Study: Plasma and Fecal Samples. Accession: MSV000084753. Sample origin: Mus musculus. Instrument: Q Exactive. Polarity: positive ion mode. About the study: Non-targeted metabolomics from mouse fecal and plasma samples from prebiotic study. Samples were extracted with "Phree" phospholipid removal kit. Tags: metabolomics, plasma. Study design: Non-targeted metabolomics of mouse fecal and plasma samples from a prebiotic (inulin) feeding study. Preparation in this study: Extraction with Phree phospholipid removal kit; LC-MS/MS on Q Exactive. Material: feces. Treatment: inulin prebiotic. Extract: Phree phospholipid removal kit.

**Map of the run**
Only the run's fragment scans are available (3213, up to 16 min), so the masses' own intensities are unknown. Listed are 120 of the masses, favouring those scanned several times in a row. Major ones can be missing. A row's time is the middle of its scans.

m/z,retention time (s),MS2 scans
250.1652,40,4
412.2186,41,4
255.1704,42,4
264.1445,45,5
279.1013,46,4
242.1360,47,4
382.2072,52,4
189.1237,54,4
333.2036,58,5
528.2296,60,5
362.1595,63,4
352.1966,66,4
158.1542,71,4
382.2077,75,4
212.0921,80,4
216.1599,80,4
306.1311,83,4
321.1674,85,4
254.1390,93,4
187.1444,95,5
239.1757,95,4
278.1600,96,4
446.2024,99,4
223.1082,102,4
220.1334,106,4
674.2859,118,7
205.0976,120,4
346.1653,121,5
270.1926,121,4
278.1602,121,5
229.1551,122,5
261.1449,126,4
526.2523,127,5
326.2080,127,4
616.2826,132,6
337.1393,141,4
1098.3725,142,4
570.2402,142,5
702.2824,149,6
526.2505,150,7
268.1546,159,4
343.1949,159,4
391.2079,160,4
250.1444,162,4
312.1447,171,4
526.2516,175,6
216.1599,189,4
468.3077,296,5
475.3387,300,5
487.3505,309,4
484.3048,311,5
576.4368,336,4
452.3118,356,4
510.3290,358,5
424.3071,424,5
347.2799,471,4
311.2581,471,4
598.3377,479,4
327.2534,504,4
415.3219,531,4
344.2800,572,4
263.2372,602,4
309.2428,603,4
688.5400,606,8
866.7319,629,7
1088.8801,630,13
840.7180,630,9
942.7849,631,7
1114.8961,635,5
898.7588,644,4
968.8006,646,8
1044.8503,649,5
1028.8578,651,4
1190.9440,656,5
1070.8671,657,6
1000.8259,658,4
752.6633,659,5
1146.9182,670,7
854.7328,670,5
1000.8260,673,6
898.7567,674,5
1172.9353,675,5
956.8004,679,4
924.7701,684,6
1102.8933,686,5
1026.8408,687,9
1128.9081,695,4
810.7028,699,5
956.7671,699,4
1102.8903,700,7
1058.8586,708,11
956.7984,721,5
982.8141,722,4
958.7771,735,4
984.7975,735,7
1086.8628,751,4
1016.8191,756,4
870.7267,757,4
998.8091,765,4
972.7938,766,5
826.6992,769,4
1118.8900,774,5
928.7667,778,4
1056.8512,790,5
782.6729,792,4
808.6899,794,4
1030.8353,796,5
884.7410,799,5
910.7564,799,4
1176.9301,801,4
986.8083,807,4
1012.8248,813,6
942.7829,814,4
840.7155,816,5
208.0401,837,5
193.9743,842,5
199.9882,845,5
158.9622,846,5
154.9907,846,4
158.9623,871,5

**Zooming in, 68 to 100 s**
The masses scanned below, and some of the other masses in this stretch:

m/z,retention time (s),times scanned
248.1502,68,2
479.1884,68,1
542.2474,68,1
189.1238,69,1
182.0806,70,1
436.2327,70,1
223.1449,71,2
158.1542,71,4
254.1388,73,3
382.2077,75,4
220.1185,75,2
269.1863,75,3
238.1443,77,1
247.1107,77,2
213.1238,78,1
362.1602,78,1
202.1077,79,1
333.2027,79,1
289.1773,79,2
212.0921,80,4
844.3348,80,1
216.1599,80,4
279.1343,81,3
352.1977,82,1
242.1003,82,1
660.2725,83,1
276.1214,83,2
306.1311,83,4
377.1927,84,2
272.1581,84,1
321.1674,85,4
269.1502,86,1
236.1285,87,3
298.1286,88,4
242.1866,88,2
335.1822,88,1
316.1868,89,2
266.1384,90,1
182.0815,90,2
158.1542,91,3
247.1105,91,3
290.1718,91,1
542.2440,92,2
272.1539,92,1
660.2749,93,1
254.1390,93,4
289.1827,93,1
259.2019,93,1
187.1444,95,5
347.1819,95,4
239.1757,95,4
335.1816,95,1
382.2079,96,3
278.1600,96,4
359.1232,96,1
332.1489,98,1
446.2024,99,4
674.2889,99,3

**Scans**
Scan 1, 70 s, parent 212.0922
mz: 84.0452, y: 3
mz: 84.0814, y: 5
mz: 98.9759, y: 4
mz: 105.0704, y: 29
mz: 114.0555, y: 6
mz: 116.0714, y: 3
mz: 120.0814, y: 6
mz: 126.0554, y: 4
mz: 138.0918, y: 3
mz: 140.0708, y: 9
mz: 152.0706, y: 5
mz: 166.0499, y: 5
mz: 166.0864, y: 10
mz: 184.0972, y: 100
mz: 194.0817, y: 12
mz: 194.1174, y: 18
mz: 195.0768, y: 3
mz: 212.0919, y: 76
Composition C10H14NO4+; not identified further.
Fragment ions:
  212.0919: precursor
  194.0817: C10H12NO3+
  184.0972: C9H14NO3+
  166.0864: C9H12NO2+
  166.0499: C8H8NO3+
  152.0706: C8H10NO2+
  140.0708: C7H10NO2+
  120.0814: C8H10N+
  114.0555: C5H8NO2+
  105.0704: C8H9+
  84.0814: C5H10N+

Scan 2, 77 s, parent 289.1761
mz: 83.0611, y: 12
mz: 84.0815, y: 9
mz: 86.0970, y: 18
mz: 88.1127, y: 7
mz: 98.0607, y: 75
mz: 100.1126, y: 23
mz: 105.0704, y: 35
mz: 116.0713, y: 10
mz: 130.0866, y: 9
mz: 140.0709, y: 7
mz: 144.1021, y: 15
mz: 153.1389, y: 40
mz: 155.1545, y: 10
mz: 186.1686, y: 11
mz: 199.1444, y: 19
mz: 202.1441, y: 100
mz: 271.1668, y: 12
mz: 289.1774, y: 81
Ion formula probably C13H25N2O5+. Another ion of the same compound would help confirm this.
Fragment ions:
  289.1774: precursor
  271.1668: C13H23N2O4+
  202.1441: C10H20NO3+
  199.1444: C10H19N2O2+
  155.1545: C9H19N2+
  153.1389: C9H17N2+
  144.1021: C7H14NO2+
  140.0709: C7H10NO2+
  130.0866: C6H12NO2+
  116.0713: C5H10NO2+
  105.0704: C8H9+
  100.1126: C6H14N+
  98.0607: C5H8NO+
  88.1127: C5H14N+
  86.0970: C5H12N+
  84.0815: C5H10N+
  83.0611: C4H7N2+

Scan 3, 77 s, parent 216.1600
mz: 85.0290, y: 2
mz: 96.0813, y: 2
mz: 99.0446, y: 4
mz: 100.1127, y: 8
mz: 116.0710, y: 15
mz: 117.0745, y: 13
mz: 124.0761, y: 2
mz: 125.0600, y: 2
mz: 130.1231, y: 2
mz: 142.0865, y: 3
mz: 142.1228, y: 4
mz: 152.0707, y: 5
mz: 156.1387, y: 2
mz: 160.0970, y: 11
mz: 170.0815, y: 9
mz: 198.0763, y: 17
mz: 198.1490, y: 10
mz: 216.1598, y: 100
C11H22NO3+; most likely C11H21NO3 as [M+H]+. No structure assigned.
Fragment ions:
  216.1598: precursor
  198.1490: C11H20NO2+
  160.0970: C7H14NO3+
  156.1387: C9H18NO+
  142.1228: C8H16NO+
  142.0865: C7H12NO2+
  130.1231: C7H16NO+
  116.0710: C5H10NO2+
  100.1127: C6H14N+
  99.0446: C5H7O2+
  96.0813: C6H10N+
  85.0290: C4H5O2+

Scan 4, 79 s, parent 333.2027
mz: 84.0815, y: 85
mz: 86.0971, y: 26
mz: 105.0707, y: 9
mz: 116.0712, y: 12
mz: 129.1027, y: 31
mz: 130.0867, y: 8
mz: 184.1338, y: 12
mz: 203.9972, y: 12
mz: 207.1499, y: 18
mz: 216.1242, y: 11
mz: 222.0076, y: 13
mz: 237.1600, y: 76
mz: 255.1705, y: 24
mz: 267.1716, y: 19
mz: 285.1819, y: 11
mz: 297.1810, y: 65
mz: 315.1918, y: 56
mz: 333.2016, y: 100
Ion formula probably C15H29N2O6+. This scan alone may not settle the call.
Fragment ions:
  333.2016: precursor
  315.1918: C15H27N2O5+
  297.1810: C15H25N2O4+
  285.1819: C14H25N2O4+
  267.1716: C14H23N2O3+
  255.1705: C13H23N2O3+
  237.1600: C13H21N2O2+
  216.1242: C10H18NO4+
  207.1499: C12H19N2O+
  184.1338: C10H18NO2+
  130.0867: C6H12NO2+
  129.1027: C6H13N2O+
  116.0712: C5H10NO2+
  105.0707: C8H9+
  86.0971: C5H12N+
  84.0815: C5H10N+

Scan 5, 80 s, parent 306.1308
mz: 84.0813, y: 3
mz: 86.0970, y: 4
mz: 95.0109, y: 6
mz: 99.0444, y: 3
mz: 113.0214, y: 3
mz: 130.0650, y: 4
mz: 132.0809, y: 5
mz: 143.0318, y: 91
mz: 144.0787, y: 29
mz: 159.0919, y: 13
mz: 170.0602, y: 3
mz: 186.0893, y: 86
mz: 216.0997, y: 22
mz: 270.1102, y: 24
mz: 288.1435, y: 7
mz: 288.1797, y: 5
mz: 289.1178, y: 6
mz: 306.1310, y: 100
C14H21NNaO5+; most likely C14H21NO5 as [M+Na]+. No structure assigned.
Ranked candidates for C14H21NO5 [M+Na]+:
  3,4,5,6-tetrahydroxy-2-(2-phenylethylamino)hexanal, O=CC(NCCc1ccccc1)C(O)C(O)C(O)CO, p=0.17
  something else, p=0.83
Fragment ions:
  306.1310: precursor
  216.0997: C11H15NNaO2+
  186.0893: C10H13NNaO+
  144.0787: C8H11NNa+
  143.0318: C4H8NaO4+
  132.0809: C9H10N+
  130.0650: C9H8N+
  95.0109: C3H4NaO2+
  86.0970: C5H12N+

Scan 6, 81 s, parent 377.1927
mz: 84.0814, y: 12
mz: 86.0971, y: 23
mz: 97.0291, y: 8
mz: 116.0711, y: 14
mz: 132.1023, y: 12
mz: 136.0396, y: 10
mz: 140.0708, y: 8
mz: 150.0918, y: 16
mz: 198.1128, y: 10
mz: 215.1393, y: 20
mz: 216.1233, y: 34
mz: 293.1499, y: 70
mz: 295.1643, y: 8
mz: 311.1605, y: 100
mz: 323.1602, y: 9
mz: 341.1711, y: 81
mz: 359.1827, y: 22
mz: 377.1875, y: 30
Ion formula probably C16H29N2O8+.
Fragment ions:
  359.1827: C16H27N2O7+
  341.1711: C16H25N2O6+
  323.1602: C16H23N2O5+
  311.1605: C15H23N2O5+
  293.1499: C15H21N2O4+
  216.1233: C10H18NO4+
  215.1393: C10H19N2O3+
  198.1128: C10H16NO3+
  150.0918: C9H12NO+
  140.0708: C7H10NO2+
  136.0396: C7H6NO2+
  132.1023: C6H14NO2+
  116.0711: C5H10NO2+
  97.0291: C5H5O2+
  86.0971: C5H12N+
  84.0814: C5H10N+

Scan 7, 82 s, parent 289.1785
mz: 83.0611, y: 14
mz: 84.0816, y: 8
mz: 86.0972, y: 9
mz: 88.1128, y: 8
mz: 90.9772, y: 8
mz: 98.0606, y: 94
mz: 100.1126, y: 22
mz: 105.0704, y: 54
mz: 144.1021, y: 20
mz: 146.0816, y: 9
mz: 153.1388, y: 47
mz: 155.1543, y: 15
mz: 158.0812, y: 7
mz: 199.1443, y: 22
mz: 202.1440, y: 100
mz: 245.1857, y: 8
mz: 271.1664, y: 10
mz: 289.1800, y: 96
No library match. No formula scored well. By mass alone: 155.1543 C9H19N2+, 153.1388 C9H17N2+, 105.0704 C8H9+, 100.1126 C6H14N+, 98.0606 C5H8NO+, 88.1128 C5H14N+, 86.0972 C5H12N+, 84.0816 C5H10N+, 83.0611 C4H7N2+.

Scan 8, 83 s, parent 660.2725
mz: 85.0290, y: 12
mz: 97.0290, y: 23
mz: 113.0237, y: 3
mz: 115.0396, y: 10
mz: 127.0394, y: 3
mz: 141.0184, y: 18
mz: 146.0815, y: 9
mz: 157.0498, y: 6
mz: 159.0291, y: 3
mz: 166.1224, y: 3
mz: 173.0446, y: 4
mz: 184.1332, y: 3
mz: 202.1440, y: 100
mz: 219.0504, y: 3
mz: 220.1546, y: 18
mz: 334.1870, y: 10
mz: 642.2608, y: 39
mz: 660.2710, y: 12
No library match. Formula candidates: C26H46NO18+, score 0.80. Assuming C26H46NO18+: peaks explained: 642.2608 C26H44NO17+, 334.1870 C15H28NO7+, 220.1546 C10H22NO4+, 202.1440 C10H20NO3+, 173.0446 C7H9O5+, 157.0498 C7H9O4+, 146.0815 C6H12NO3+, 141.0184 C6H5O4+, 115.0396 C5H7O3+, 97.0290 C5H5O2+, 85.0290 C4H5O2+. Losses from the precursor: H2O to 642.2608.

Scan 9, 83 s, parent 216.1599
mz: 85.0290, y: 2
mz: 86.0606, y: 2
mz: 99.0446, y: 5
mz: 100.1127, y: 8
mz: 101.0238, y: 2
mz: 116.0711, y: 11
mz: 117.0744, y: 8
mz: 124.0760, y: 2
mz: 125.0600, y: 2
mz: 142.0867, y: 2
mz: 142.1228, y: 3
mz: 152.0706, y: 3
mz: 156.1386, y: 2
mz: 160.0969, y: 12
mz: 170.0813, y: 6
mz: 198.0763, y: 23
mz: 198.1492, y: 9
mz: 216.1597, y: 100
C11H22NO3+; most likely C11H21NO3 as [M+H]+. No structure assigned.
Fragment ions:
  216.1597: precursor
  198.1492: C11H20NO2+
  160.0969: C7H14NO3+
  156.1386: C9H18NO+
  142.1228: C8H16NO+
  142.0867: C7H12NO2+
  116.0711: C5H10NO2+
  101.0238: C4H5O3+
  100.1127: C6H14N+
  99.0446: C5H7O2+
  86.0606: C4H8NO+
  85.0290: C4H5O2+

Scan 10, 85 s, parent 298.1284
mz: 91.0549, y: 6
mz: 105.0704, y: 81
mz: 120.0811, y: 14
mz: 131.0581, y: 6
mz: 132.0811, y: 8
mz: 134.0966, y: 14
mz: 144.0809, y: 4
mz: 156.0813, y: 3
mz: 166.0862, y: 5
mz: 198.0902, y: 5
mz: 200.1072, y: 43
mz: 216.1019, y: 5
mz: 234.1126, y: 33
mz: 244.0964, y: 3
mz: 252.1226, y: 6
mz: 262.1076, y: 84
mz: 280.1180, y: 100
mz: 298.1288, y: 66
Composition C14H20NO6+; not identified further. Likely class: Carboxylic acids and derivatives.
Fragment ions:
  298.1288: precursor
  280.1180: C14H18NO5+
  262.1076: C14H16NO4+
  252.1226: C13H18NO4+
  234.1126: C13H16NO3+
  216.1019: C13H14NO2+
  200.1072: C13H14NO+
  166.0862: C9H12NO2+
  144.0809: C10H10N+
  134.0966: C9H12N+
  132.0811: C9H10N+
  120.0811: C8H10N+
  105.0704: C8H9+
  91.0549: C7H7+

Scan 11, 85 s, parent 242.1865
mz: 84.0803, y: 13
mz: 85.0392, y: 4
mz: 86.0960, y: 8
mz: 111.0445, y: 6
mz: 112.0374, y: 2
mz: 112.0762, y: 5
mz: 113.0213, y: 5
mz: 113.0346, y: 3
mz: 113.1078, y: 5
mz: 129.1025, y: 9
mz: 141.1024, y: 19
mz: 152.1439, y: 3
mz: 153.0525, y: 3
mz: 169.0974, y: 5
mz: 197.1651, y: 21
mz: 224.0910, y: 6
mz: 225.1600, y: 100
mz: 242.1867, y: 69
C12H24N3O2+; most likely C12H23N3O2 as [M+H]+. No structure assigned.
Ranked candidates for C12H23N3O2 [M+H]+:
  3-(4-aminobutyl)-6-(2-methylpropyl)piperazine-2,5-dione, CC(C)CC1NC(=O)C(CCCCN)NC1=O, p=0.40
  3-(4-aminobutyl)-6-[(2S)-butan-2-yl]piperazine-2,5-dione, CCC(C)C1NC(=O)C(CCCCN)NC1=O (in silico), p=0.10
  something else, p=0.50
Fragment ions:
  242.1867: precursor
  225.1600: C12H21N2O2+
  197.1651: C11H21N2O+
  169.0974: C8H13N2O2+
  141.1024: C7H13N2O+
  129.1025: C6H13N2O+
  113.1078: C6H13N2+
  112.0762: C6H10NO+
  111.0445: C6H7O2+
  86.0960: C5H12N+
  84.0803: C5H10N+

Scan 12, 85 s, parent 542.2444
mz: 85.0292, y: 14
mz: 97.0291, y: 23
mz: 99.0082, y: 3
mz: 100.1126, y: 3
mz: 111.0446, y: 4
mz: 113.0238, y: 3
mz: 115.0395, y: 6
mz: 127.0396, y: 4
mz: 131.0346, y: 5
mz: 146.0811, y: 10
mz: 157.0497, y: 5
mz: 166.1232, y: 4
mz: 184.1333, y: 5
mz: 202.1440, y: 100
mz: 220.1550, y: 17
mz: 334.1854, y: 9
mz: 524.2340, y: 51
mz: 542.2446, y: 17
C22H40NO14+; most likely C22H39NO14 as [M+H]+. No structure assigned. Likely class: Organooxygen compounds.
Fragment ions:
  542.2446: precursor
  524.2340: C22H38NO13+
  334.1854: C15H28NO7+
  220.1550: C10H22NO4+
  202.1440: C10H20NO3+
  184.1333: C10H18NO2+
  157.0497: C7H9O4+
  146.0811: C6H12NO3+
  131.0346: C5H7O4+
  115.0395: C5H7O3+
  111.0446: C6H7O2+
  97.0291: C5H5O2+
  85.0292: C4H5O2+

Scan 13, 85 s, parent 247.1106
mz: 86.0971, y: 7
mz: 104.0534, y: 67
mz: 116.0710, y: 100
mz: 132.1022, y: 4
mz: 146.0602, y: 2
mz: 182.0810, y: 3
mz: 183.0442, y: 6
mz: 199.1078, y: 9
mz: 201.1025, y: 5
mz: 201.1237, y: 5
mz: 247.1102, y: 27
Likely Methionylproline, CSCCC(N)C(=O)N1CCCC1C(=O)O or a close isomer (C10H18N2O3S, [M+H]+). Likely class: Carboxylic acids and derivatives.
Fragment ions:
  247.1102: precursor
  201.1237: C9H17N2O3+
  199.1078: C9H15N2O3+
  116.0710: C5H10NO2+
  104.0534: C4H10NS+
  86.0971: C5H12N+

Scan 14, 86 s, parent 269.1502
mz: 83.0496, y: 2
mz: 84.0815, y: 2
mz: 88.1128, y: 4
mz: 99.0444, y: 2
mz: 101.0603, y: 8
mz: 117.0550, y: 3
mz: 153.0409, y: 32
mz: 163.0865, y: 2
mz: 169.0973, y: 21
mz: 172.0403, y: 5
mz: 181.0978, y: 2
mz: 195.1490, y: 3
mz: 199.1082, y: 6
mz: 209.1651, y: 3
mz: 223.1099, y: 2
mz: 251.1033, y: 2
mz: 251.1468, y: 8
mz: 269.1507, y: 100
Ion formula probably C13H21N2O4+. Another ion of the same compound would help confirm this.

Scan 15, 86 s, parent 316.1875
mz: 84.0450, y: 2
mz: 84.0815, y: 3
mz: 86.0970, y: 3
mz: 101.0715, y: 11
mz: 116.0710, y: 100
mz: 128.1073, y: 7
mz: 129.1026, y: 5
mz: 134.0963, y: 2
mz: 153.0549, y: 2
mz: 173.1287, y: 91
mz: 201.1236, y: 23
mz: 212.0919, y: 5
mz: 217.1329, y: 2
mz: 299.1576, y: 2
C14H26N3O5+; most likely C14H25N3O5 as [M+H]+. No structure assigned. Likely class: Carboxylic acids and derivatives.
Ranked candidates for C14H25N3O5 [M+H]+:
  Thr-Val-Pro, CC(C)C(NC(=O)C(N)C(C)O)C(=O)N1CCCC1C(=O)O, p=0.29
  Val-Thr-Pro, CC(C)C(N)C(=O)NC(C(=O)N1CCCC1C(=O)O)C(C)O, p=0.05
  Leu-Ser-Pro, CC(C)CC(N)C(=O)NC(CO)C(=O)N1CCCC1C(=O)O, p=0.04
  Ser-Leu-Pro, CC(C)CC(NC(=O)C(N)CO)C(=O)N1CCCC1C(=O)O, p=0.04
  something else, p=0.58
Fragment ions:
  212.0919: C10H14NO4+
  201.1236: C9H17N2O3+
  173.1287: C8H17N2O2+
  129.1026: C6H13N2O+
  128.1073: C7H14NO+
  116.0710: C5H10NO2+
  101.0715: C4H9N2O+

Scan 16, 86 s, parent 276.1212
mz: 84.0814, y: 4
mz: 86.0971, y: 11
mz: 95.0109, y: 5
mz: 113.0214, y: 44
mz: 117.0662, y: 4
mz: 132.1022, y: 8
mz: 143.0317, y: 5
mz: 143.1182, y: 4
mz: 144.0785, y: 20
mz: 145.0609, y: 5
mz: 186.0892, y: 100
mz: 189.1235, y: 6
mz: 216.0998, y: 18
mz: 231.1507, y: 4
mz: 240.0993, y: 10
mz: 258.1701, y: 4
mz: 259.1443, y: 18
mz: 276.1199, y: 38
C13H19NNaO4+; most likely C13H19NO4 as [M+Na]+. No structure assigned. Likely class: Benzene and substituted derivatives.
Fragment ions:
  276.1199: precursor
  216.0998: C11H15NNaO2+
  186.0892: C10H13NNaO+
  144.0785: C8H11NNa+
  143.0317: C4H8NaO4+
  132.1022: C6H14NO2+
  113.0214: C3H6NaO3+
  95.0109: C3H4NaO2+
  86.0971: C5H12N+
  84.0814: C5H10N+

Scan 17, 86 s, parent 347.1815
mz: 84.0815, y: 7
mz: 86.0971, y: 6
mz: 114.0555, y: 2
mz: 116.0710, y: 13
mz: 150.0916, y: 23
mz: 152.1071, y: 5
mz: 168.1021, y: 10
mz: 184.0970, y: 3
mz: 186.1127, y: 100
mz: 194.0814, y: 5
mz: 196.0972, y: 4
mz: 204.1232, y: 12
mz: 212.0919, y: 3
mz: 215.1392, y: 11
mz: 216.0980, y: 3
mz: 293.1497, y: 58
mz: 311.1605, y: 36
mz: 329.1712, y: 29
C15H27N2O7+; most likely C15H26N2O7 as [M+H]+. No structure assigned. Likely class: Carboxylic acids and derivatives.
Fragment ions:
  329.1712: C15H25N2O6+
  311.1605: C15H23N2O5+
  293.1497: C15H21N2O4+
  215.1392: C10H19N2O3+
  204.1232: C9H18NO4+
  186.1127: C9H16NO3+
  168.1021: C9H14NO2+
  152.1071: C9H14NO+
  150.0916: C9H12NO+
  116.0710: C5H10NO2+
  86.0971: C5H12N+
  84.0815: C5H10N+

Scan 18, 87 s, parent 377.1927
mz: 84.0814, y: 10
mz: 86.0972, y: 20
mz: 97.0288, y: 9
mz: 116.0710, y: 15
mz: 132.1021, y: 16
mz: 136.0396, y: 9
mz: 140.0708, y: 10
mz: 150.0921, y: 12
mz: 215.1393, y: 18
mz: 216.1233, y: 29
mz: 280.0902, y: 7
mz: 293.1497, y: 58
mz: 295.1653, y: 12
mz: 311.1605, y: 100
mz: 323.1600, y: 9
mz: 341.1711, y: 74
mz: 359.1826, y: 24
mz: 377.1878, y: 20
Ion formula probably C16H29N2O8+.
Fragment ions:
  359.1826: C16H27N2O7+
  341.1711: C16H25N2O6+
  323.1600: C16H23N2O5+
  311.1605: C15H23N2O5+
  295.1653: C15H23N2O4+
  293.1497: C15H21N2O4+
  216.1233: C10H18NO4+
  215.1393: C10H19N2O3+
  150.0921: C9H12NO+
  140.0708: C7H10NO2+
  136.0396: C7H6NO2+
  132.1021: C6H14NO2+
  116.0710: C5H10NO2+
  97.0288: C5H5O2+
  86.0972: C5H12N+
  84.0814: C5H10N+

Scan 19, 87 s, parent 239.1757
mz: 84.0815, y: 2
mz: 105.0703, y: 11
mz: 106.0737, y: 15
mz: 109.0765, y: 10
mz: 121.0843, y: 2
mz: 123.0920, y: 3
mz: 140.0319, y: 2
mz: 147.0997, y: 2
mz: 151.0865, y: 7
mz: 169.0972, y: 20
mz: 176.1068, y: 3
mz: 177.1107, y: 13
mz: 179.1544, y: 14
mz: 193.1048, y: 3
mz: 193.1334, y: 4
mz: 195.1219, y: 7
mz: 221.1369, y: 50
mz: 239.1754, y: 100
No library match. No formula scored well. Losses from the precursor: C2H4O2 to 179.1544. By mass alone: 123.0920 C7H11N2+, 109.0765 C6H9N2+, 105.0703 C8H9+.

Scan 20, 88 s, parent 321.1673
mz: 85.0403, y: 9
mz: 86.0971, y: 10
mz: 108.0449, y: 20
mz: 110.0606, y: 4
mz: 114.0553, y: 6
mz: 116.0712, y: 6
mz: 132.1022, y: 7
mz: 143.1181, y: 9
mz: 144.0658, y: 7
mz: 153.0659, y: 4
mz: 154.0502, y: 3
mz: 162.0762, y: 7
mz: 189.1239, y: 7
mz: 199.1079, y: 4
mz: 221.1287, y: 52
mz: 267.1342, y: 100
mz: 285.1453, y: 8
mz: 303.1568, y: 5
Ion formula probably C13H25N2O7+.
Fragment ions:
  303.1568: C13H23N2O6+
  285.1453: C13H21N2O5+
  267.1342: C13H19N2O4+
  221.1287: C12H17N2O2+
  199.1079: C9H15N2O3+
  189.1239: C8H17N2O3+
  162.0762: C6H12NO4+
  144.0658: C6H10NO3+
  143.1181: C7H15N2O+
  132.1022: C6H14NO2+
  116.0712: C5H10NO2+
  114.0553: C5H8NO2+
  110.0606: C6H8NO+
  108.0449: C6H6NO+
  86.0971: C5H12N+
  85.0403: C3H5N2O+

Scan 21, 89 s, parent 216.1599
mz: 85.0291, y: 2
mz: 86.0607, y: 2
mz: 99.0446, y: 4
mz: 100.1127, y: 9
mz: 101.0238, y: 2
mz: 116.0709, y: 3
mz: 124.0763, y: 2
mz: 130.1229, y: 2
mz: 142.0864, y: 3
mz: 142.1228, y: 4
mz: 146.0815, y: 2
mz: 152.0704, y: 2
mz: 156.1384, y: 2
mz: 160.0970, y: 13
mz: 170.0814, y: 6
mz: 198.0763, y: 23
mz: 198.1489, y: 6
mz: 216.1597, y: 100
C11H22NO3+; most likely C11H21NO3 as [M+H]+. No structure assigned.
Fragment ions:
  216.1597: precursor
  198.1489: C11H20NO2+
  160.0970: C7H14NO3+
  156.1384: C9H18NO+
  146.0815: C6H12NO3+
  142.1228: C8H16NO+
  142.0864: C7H12NO2+
  130.1229: C7H16NO+
  116.0709: C5H10NO2+
  101.0238: C4H5O3+
  100.1127: C6H14N+
  99.0446: C5H7O2+
  86.0607: C4H8NO+
  85.0291: C4H5O2+

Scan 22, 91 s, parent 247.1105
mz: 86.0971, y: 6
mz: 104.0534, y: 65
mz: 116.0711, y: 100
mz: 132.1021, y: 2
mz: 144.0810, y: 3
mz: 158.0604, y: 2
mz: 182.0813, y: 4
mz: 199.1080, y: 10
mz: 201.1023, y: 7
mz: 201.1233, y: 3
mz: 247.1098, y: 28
Likely Methionylproline, CSCCC(N)C(=O)N1CCCC1C(=O)O or a close isomer (C10H18N2O3S, [M+H]+). Likely class: Carboxylic acids and derivatives.
Fragment ions:
  247.1098: precursor
  199.1080: C9H15N2O3+
  116.0711: C5H10NO2+
  104.0534: C4H10NS+
  86.0971: C5H12N+

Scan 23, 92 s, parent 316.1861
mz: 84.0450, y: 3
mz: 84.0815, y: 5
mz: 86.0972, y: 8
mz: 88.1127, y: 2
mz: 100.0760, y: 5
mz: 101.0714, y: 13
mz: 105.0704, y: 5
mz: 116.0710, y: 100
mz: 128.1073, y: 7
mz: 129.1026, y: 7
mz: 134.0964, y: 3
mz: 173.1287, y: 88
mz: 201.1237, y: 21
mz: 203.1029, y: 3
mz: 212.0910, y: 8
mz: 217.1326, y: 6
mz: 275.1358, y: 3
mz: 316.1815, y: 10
C14H26N3O5+; most likely C14H25N3O5 as [M+H]+. No structure assigned. Likely class: Carboxylic acids and derivatives.
Ranked candidates for C14H25N3O5 [M+H]+:
  Thr-Val-Pro, CC(C)C(NC(=O)C(N)C(C)O)C(=O)N1CCCC1C(=O)O, p=0.29
  Val-Thr-Pro, CC(C)C(N)C(=O)NC(C(=O)N1CCCC1C(=O)O)C(C)O, p=0.05
  Leu-Ser-Pro, CC(C)CC(N)C(=O)NC(CO)C(=O)N1CCCC1C(=O)O, p=0.04
  Ser-Leu-Pro, CC(C)CC(NC(=O)C(N)CO)C(=O)N1CCCC1C(=O)O, p=0.04
  something else, p=0.58
Fragment ions:
  201.1237: C9H17N2O3+
  173.1287: C8H17N2O2+
  129.1026: C6H13N2O+
  128.1073: C7H14NO+
  116.0710: C5H10NO2+
  105.0704: C8H9+
  101.0714: C4H9N2O+
  100.0760: C5H10NO+
  86.0972: C5H12N+
  84.0815: C5H10N+

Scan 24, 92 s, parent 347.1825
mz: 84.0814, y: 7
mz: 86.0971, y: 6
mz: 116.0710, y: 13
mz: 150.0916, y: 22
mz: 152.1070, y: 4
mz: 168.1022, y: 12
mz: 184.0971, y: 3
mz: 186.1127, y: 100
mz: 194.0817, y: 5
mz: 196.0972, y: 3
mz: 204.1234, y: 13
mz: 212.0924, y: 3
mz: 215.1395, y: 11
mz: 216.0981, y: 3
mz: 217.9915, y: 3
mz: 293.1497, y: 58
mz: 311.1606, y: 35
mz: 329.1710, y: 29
C15H27N2O7+; most likely C15H26N2O7 as [M+H]+. No structure assigned. Likely class: Carboxylic acids and derivatives.
Fragment ions:
  329.1710: C15H25N2O6+
  311.1606: C15H23N2O5+
  293.1497: C15H21N2O4+
  215.1395: C10H19N2O3+
  204.1234: C9H18NO4+
  186.1127: C9H16NO3+
  168.1022: C9H14NO2+
  150.0916: C9H12NO+
  116.0710: C5H10NO2+
  86.0971: C5H12N+
  84.0814: C5H10N+

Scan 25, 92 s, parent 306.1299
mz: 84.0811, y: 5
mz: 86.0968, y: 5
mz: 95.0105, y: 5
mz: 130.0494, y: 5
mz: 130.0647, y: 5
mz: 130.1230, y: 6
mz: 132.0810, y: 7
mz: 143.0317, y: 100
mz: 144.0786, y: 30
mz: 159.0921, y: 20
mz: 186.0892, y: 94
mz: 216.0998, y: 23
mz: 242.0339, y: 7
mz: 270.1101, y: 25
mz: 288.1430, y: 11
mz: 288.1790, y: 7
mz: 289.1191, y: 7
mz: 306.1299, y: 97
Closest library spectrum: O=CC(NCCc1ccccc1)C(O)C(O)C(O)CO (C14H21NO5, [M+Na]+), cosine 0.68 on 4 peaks; too weak to name it. No formula scored well. Losses from the precursor: 2 H2O to 270.1101. By mass alone: 132.0810 C9H10N+, 130.1230 C7H16NO+, 130.0494 C5H8NO3+, 86.0968 C5H12N+, 84.0811 C5H10N+.

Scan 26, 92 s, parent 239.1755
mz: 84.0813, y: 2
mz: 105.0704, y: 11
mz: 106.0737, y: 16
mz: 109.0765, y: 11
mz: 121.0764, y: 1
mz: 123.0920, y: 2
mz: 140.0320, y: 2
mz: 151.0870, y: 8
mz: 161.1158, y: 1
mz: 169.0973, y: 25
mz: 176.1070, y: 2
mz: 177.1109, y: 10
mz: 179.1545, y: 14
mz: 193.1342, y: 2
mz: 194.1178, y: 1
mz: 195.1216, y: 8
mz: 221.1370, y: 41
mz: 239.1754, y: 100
C13H23N2O2+; most likely C13H22N2O2 as [M+H]+. No structure assigned. This scan alone may not settle the call.
Fragment ions:
  239.1754: precursor
  193.1342: C11H17N2O+
  179.1545: C11H19N2+
  176.1070: C11H14NO+
  169.0973: C8H13N2O2+
  151.0870: C8H11N2O+
  123.0920: C7H11N2+
  109.0765: C6H9N2+
  105.0704: C8H9+
  84.0813: C5H10N+

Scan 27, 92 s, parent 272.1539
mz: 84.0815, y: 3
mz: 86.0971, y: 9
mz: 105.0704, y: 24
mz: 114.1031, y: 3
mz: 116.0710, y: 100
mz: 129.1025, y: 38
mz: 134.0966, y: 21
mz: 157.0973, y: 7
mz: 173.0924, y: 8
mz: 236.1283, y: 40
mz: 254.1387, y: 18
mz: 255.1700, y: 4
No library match. No formula scored well. By mass alone: 134.0966 C9H12N+, 129.1025 C6H13N2O+, 105.0704 C8H9+, 86.0971 C5H12N+.

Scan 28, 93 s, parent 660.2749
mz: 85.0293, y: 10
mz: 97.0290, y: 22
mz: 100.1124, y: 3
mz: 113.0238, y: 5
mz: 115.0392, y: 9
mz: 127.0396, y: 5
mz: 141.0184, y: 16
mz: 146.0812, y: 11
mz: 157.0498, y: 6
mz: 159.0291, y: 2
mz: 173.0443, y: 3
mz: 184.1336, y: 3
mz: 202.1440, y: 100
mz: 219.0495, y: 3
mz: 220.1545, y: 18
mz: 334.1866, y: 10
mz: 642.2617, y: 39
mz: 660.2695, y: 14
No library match. Formula candidates: C26H46NO18+, score 0.82. Assuming C26H46NO18+: fragments: 642.2617 C26H44NO17+, 334.1866 C15H28NO7+, 220.1545 C10H22NO4+, 202.1440 C10H20NO3+, 157.0498 C7H9O4+, 146.0812 C6H12NO3+, 141.0184 C6H5O4+, 127.0396 C6H7O3+, 115.0392 C5H7O3+, 113.0238 C5H5O3+, 97.0290 C5H5O2+, 85.0293 C4H5O2+.

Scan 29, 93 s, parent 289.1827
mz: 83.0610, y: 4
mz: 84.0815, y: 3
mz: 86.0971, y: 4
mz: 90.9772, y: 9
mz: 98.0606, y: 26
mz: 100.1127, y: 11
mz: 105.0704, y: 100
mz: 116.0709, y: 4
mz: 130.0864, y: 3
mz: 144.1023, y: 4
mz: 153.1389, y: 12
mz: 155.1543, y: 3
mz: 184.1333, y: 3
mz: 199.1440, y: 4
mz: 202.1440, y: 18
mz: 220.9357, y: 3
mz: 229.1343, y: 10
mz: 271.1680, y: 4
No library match. No formula scored well.

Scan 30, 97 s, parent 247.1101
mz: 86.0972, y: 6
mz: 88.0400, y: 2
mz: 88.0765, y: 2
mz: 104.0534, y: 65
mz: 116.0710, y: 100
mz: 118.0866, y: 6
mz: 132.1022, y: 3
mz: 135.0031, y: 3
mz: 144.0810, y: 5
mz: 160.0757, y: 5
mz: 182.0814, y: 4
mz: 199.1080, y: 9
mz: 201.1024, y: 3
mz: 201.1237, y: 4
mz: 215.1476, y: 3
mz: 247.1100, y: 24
Likely Methionylproline, CSCCC(N)C(=O)N1CCCC1C(=O)O or a close isomer (C10H18N2O3S, [M+H]+). Likely class: Carboxylic acids and derivatives.
Fragment ions:
  247.1100: precursor
  199.1080: C9H15N2O3+
  160.0757: C10H10NO+
  144.0810: C10H10N+
  118.0866: C5H12NO2+
  116.0710: C5H10NO2+
  104.0534: C4H10NS+
  86.0972: C5H12N+

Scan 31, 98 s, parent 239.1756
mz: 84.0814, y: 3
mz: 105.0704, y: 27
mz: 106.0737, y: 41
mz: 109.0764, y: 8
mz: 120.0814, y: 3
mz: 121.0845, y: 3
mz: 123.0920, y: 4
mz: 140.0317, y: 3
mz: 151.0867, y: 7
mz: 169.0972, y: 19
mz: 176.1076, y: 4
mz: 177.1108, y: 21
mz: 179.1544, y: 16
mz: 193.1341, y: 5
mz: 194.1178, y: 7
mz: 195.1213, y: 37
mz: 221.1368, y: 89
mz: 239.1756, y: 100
Ion formula probably C13H23N2O2+. This scan alone may not settle the call.

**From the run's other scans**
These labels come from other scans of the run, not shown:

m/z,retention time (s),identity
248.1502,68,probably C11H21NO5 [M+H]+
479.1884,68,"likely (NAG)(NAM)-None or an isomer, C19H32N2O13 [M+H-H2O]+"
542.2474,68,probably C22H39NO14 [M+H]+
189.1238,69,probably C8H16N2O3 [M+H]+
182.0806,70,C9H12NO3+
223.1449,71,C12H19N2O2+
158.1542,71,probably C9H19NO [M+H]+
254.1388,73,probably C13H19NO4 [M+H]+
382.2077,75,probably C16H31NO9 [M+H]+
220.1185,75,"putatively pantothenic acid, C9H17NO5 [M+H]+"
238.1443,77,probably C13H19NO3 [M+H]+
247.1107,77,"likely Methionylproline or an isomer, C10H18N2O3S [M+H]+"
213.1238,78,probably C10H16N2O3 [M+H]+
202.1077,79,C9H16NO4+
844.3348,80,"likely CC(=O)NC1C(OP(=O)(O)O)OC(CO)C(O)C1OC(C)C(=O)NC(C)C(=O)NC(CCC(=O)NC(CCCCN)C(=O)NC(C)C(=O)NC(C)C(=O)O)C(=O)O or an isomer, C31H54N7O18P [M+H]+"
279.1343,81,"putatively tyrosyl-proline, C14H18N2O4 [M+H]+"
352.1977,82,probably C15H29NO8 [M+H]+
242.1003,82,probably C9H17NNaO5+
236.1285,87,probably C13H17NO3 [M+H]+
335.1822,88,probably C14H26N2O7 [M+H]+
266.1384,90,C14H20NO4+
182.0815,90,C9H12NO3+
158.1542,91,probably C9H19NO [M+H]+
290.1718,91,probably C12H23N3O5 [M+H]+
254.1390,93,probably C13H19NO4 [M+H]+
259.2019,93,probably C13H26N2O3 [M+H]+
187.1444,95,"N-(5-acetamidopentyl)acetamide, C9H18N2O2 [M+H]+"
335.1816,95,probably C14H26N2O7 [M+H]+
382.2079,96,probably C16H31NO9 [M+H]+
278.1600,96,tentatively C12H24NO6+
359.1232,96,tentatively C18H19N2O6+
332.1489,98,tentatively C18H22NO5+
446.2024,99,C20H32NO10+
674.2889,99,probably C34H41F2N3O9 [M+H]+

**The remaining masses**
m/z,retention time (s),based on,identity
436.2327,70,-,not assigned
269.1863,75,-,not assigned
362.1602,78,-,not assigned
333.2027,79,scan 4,tentatively C15H29N2O6+
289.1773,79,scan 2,tentatively C13H25N2O5+
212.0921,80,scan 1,C10H14NO4+
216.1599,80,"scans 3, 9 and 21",probably C11H21NO3 [M+H]+
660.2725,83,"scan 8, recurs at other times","not assigned (perhaps background, or a peak's tail)"
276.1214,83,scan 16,probably C13H19NO4 [M+Na]+
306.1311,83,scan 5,probably C14H21NO5 [M+Na]+
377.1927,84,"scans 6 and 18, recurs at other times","tentatively C16H29N2O8+ (perhaps background, or a peak's tail)"
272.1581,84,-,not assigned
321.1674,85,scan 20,tentatively C13H25N2O7+
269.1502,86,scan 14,tentatively C13H21N2O4+
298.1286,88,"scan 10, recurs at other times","C14H20NO6+ (perhaps background, or a peak's tail)"
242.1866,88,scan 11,probably C12H23N3O2 [M+H]+
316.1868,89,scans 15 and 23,probably C14H25N3O5 [M+H]+
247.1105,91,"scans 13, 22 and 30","likely Methionylproline or an isomer, C10H18N2O3S [M+H]+"
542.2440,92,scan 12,probably C22H39NO14 [M+H]+
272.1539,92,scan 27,not assigned
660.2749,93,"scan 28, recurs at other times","not assigned (perhaps background, or a peak's tail)"
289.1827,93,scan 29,not assigned
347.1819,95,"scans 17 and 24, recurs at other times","probably C15H26N2O7 [M+H]+ (perhaps background, or a peak's tail)"
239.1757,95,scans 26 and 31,probably C13H22N2O2 [M+H]+